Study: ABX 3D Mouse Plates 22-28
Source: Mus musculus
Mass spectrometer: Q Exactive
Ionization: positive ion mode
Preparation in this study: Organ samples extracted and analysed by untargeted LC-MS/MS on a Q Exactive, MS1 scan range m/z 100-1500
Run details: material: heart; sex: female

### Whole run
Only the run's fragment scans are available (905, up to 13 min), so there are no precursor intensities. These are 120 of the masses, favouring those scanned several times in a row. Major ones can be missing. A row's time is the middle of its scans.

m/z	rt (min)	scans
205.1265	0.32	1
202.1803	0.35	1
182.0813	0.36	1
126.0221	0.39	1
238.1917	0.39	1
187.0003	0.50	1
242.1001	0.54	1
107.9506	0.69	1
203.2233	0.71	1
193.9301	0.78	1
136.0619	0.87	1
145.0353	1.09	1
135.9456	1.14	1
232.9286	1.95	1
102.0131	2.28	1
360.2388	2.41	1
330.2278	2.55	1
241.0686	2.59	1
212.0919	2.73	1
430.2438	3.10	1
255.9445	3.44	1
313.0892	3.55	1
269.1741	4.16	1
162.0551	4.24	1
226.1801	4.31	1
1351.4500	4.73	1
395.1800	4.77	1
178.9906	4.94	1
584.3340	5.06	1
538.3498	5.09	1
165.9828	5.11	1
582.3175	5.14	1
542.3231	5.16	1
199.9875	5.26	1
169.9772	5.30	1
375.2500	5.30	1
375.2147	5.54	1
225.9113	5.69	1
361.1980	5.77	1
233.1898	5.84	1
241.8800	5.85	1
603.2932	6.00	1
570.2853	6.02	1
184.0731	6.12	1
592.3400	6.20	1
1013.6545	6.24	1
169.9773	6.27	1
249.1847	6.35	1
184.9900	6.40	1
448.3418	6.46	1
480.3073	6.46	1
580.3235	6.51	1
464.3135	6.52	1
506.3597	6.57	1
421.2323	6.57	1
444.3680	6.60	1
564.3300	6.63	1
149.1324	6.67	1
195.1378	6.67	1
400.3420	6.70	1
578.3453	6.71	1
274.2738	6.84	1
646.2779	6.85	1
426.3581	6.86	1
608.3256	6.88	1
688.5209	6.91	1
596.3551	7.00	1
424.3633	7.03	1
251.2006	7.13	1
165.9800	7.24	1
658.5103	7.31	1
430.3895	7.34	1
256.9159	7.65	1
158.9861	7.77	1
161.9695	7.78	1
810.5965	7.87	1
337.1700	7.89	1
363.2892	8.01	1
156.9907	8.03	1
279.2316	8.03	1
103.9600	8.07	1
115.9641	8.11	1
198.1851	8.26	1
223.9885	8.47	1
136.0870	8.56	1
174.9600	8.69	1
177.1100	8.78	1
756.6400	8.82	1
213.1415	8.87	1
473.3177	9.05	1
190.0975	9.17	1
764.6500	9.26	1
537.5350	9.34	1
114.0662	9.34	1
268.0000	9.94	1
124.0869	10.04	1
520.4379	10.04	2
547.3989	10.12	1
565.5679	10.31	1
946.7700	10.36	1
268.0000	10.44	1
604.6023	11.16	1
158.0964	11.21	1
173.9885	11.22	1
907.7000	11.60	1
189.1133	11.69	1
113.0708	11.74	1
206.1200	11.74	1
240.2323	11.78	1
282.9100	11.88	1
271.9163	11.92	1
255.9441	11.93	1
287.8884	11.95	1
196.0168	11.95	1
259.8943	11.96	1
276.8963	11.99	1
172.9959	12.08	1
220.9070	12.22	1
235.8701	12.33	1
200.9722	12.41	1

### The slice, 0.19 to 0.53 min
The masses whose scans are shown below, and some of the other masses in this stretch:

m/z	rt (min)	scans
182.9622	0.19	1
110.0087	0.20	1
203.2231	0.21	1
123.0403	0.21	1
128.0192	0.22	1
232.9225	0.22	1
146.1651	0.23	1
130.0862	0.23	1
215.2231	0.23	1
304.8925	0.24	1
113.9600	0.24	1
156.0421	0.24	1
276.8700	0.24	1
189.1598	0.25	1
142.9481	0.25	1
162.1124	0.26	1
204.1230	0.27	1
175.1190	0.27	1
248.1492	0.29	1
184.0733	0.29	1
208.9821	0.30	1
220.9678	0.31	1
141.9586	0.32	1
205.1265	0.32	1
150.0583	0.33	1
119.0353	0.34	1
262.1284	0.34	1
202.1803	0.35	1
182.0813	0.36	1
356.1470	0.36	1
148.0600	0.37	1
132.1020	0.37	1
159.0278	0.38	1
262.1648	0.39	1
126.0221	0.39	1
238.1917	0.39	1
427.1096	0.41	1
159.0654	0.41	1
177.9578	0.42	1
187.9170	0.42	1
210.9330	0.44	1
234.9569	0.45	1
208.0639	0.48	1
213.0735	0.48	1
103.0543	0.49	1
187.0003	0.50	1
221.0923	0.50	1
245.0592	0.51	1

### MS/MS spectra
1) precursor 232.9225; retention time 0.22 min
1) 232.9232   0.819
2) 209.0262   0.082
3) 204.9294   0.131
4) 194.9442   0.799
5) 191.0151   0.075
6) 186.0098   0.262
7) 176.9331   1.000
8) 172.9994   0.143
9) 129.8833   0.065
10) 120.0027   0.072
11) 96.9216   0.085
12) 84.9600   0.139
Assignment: Likely inorganic or metal-containing ion. A better scan would help confirm this.

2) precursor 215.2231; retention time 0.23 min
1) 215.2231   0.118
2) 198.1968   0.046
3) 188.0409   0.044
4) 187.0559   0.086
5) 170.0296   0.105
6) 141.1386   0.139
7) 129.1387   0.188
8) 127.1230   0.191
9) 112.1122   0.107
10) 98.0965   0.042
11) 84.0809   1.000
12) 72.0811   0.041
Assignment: Assigned ions: 198.1968 C11H24N3+, 141.1386 C8H17N2+, 129.1387 C7H17N2+, 127.1230 C7H15N2+, 112.1122 C7H14N+, 84.0809 C5H10N+. C11H27N4+; most likely C11H26N4 as [M+H]+. No structure assigned. Likely class: Organonitrogen compounds.
Ranked candidates for C11H26N4 [M+H]+: C=NCCCNCCCCNCCCN 0.23; 1,4,8,12-tetrazacyclopentadecane, C1CNCCCNCCNCCCNC1 0.06; 1,4,7,11-tetrazacyclopentadecane, C1CCNCCNCCNCCCNC1 0.04; something else 0.67

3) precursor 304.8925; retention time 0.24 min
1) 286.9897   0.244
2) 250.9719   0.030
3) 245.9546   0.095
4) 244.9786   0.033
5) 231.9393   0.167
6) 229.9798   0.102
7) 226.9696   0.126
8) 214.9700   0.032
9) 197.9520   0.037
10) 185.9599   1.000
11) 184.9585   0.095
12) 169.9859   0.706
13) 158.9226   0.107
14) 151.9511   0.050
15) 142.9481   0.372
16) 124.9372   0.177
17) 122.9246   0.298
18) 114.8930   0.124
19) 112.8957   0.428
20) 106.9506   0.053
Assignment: Likely inorganic or metal-containing ion.

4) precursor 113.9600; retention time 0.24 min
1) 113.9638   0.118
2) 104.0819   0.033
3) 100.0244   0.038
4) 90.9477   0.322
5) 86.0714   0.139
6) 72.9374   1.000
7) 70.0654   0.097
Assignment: Likely inorganic or metal-containing ion.

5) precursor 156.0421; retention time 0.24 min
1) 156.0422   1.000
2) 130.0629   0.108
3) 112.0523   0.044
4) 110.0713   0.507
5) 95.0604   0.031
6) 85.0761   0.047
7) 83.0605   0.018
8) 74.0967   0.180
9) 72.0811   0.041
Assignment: Likely inorganic or metal-containing ion. A better scan would help confirm this.

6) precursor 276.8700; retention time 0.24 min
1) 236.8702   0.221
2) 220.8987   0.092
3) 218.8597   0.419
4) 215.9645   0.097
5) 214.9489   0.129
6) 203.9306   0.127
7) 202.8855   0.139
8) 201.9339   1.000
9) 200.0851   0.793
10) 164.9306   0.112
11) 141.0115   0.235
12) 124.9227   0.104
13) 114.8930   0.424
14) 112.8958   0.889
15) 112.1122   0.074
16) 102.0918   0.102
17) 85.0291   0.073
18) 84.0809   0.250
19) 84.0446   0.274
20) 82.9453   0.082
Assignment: Likely inorganic or metal-containing ion.

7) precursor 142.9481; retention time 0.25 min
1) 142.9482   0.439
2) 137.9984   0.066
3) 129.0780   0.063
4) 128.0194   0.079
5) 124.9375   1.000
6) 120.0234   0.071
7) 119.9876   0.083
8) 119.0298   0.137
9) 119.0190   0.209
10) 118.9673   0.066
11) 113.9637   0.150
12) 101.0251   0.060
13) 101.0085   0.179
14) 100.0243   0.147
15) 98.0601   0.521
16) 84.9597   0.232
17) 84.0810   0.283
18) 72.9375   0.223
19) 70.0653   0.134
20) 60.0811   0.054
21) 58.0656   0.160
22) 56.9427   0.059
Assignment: Precursor loses H2O to 124.9375.

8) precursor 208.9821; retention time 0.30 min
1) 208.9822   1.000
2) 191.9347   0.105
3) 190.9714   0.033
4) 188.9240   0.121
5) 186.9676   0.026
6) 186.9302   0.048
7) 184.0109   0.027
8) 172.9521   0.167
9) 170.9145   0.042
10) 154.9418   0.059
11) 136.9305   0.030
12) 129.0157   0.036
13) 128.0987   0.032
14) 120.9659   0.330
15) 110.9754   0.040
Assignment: Peaks explained: 129.0157 C3H6NaO4+, 120.9659 H3NaO4P+. [M+Na]+ of C3H7O7P; a weak lead is 2-phosphoglyceric acid, O=C(O)C(CO)OP(=O)(O)O or something close to it.

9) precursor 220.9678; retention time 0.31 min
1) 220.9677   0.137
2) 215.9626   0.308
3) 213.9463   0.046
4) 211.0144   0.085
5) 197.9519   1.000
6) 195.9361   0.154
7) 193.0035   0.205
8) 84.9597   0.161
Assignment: Likely inorganic or metal-containing ion.

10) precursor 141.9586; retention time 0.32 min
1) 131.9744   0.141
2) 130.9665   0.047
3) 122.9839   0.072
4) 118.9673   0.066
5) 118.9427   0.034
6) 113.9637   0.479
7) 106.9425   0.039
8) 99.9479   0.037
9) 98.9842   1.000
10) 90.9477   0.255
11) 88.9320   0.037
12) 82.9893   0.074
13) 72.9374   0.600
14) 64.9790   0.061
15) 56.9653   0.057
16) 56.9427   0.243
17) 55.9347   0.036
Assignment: Likely inorganic or metal-containing ion.

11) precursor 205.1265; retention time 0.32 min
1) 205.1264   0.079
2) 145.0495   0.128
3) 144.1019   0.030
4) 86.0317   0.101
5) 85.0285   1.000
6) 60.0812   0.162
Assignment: The ion is C9H18NO4+. Likely class: Carboxylic acids and derivatives. The selected precursor is its M+1 isotope peak.

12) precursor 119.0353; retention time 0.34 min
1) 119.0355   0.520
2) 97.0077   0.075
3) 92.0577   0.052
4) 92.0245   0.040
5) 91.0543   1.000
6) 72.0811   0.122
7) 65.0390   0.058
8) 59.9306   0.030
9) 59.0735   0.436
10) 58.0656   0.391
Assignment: The ion is C5H3N4+. Another ion of the same compound would help confirm this.

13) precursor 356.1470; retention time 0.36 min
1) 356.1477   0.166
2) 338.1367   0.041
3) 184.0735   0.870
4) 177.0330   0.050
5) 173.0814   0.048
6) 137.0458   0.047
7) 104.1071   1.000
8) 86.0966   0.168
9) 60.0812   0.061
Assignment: Fragment formulas: 184.0735 C5H15NO4P+, 104.1071 C5H14NO+. A weak lead: LPC 5:1;O, C13H26NO8P, [M+H]+.

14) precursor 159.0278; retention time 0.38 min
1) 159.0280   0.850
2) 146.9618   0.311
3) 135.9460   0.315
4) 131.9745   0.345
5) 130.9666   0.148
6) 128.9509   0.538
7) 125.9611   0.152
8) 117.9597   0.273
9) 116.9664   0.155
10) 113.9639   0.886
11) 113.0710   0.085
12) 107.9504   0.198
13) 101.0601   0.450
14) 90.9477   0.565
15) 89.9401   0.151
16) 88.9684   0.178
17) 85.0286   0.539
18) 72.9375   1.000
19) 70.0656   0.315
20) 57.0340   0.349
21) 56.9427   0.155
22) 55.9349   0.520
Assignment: Likely inorganic or metal-containing ion.

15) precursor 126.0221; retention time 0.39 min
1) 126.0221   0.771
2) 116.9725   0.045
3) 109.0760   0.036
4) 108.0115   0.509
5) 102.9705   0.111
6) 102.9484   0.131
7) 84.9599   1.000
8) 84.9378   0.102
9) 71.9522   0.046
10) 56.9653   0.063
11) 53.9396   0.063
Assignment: Taurine, NCCS(=O)(=O)O; C2H7NO3S, [M+H]+. No standard was run. Some main peaks are unassigned, so the spectrum may be mixed.

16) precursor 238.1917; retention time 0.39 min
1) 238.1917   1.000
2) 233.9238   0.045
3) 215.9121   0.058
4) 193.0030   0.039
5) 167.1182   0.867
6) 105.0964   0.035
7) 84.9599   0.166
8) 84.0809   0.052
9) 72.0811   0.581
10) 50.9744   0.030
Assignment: Assigned product ions: 167.1182 C9H15N2O+, 84.0809 C5H10N+, 72.0811 C4H10N+. Best ion formula, uncertain: C13H24N3O+.

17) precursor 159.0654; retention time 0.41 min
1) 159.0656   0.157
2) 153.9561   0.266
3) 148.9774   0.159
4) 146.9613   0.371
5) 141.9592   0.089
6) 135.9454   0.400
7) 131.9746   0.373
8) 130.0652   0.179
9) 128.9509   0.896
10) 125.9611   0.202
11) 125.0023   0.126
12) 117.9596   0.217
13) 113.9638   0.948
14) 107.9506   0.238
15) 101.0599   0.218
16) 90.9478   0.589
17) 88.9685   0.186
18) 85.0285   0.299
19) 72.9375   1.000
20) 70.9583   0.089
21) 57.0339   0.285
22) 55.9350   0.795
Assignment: Best ion formula, uncertain: C7H11O4+. A better scan would help confirm this. Some main peaks are unassigned, so the spectrum may be mixed.

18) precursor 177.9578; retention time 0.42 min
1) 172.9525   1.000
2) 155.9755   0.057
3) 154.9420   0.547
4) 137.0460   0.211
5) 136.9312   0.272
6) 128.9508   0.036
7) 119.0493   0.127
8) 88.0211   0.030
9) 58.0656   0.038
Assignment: Likely inorganic or metal-containing ion.

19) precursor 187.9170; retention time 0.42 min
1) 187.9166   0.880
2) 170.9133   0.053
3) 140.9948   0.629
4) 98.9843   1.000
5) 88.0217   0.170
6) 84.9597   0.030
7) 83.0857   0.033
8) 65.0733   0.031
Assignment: Likely inorganic or metal-containing ion. A better scan would help confirm this.

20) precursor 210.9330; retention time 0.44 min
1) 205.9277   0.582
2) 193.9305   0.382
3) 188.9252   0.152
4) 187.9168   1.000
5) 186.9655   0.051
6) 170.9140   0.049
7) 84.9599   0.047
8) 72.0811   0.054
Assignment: Likely inorganic or metal-containing ion.

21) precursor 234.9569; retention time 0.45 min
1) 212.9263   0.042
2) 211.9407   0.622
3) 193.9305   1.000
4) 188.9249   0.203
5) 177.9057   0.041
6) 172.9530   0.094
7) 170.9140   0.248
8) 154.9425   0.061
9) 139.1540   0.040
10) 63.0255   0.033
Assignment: Likely inorganic or metal-containing ion.

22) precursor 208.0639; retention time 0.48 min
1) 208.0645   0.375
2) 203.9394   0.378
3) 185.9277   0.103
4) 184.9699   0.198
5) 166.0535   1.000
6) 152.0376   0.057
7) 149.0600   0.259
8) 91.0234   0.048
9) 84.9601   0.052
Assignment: Best ion formula, uncertain: C7H14NO4S+. Another ion of the same compound would help confirm this.

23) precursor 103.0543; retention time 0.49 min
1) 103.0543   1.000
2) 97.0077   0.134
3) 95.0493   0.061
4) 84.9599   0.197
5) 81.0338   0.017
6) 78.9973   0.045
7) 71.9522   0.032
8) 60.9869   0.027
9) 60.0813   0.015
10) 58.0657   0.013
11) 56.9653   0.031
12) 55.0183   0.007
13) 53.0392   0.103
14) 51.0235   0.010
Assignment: The ion is C8H7+. A better scan would help confirm this.

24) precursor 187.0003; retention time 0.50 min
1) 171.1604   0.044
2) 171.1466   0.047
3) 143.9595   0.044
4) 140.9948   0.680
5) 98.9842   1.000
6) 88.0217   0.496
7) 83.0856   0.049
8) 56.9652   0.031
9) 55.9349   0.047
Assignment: [M+H]+ of C3H7O7P; a weak lead is 3-phosphoglyceric acid, O=C(O)C(O)COP(=O)(O)O or something close to it. A better scan would help confirm this.
Ranked candidates for C3H7O7P [M+H]+: 3-phosphoglyceric acid, O=C(O)C(O)COP(=O)(O)O 0.27; 2-phosphoglyceric acid, O=C(O)C(CO)OP(=O)(O)O 0.14; something else 0.59

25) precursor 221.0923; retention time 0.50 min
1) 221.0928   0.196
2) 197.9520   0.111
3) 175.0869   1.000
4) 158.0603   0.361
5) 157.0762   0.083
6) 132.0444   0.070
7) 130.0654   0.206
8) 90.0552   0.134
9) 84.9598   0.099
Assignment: Fragment formulas: 175.0869 C10H11N2O+, 158.0603 C10H8NO+, 130.0654 C9H8N+. [M+H]+ of C11H12N2O3; best candidate, uncertain: Oxindolylalanine, NC(CC1C(=O)Nc2ccccc21)C(=O)O.
Ranked candidates for C11H12N2O3 [M+H]+: Oxindolylalanine, NC(CC1C(=O)Nc2ccccc21)C(=O)O 0.63; O=C(O)C1CC2c3ccccc3NOC2N1 0.04; 2-(3-amino-2-oxo-3,4-dihydro-1H-quinolin-4-yl)acetic acid, NC1C(=O)Nc2ccccc2C1CC(=O)O 0.04; O=C(O)C1CC2(O)c3ccccc3NC2N1 0.03; something else 0.26

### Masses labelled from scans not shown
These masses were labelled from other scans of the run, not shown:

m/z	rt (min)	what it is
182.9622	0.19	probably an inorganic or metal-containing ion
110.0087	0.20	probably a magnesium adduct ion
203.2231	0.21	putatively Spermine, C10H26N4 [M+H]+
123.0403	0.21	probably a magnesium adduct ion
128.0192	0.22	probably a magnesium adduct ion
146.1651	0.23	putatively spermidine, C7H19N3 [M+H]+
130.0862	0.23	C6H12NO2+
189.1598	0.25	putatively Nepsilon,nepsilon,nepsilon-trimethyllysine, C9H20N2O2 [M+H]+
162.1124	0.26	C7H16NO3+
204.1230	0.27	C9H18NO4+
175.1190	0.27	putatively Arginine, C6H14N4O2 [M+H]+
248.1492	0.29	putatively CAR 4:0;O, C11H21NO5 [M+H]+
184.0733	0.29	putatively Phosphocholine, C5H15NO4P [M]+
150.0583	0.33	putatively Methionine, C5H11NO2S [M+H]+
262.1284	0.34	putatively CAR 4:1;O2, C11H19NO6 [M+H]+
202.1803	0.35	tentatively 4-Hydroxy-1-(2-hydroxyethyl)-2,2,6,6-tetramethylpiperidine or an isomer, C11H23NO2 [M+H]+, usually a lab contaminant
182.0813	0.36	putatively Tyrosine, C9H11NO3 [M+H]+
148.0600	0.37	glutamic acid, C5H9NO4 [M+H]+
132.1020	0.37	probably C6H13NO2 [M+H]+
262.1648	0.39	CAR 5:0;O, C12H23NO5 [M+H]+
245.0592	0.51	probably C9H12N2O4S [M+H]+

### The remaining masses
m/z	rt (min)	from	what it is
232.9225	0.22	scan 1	probably an inorganic or metal-containing ion
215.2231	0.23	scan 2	probably C11H26N4 [M+H]+
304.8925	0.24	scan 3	probably an inorganic or metal-containing ion
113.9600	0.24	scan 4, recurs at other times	probably an inorganic or metal-containing ion (perhaps background, or a peak's tail)
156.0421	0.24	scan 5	probably an inorganic or metal-containing ion
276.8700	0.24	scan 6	probably an inorganic or metal-containing ion
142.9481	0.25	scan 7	unknown
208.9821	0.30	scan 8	tentatively 2-phosphoglyceric acid or an isomer, C3H7O7P [M+Na]+
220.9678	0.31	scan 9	probably an inorganic or metal-containing ion
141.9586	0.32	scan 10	probably an inorganic or metal-containing ion
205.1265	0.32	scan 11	perhaps an isotope peak of C9H18NO4+
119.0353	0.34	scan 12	probably C5H3N4+
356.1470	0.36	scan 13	tentatively LPC 5:1;O, C13H26NO8P [M+H]+
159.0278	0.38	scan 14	probably an inorganic or metal-containing ion
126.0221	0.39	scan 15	likely Taurine, C2H7NO3S [M+H]+ (the spectrum may be mixed)
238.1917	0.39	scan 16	tentatively C13H24N3O+
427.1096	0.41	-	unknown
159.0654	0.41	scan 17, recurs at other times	tentatively C7H11O4+ (the spectrum may be mixed) (perhaps background, or a peak's tail)
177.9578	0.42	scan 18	probably an inorganic or metal-containing ion
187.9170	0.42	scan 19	probably an inorganic or metal-containing ion
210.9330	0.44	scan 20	probably an inorganic or metal-containing ion
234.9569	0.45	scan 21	probably an inorganic or metal-containing ion
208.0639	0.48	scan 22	tentatively C7H14NO4S+
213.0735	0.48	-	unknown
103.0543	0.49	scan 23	probably C8H7+
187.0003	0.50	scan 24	tentatively 3-phosphoglyceric acid or an isomer, C3H7O7P [M+H]+
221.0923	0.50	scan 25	tentatively Oxindolylalanine, C11H12N2O3 [M+H]+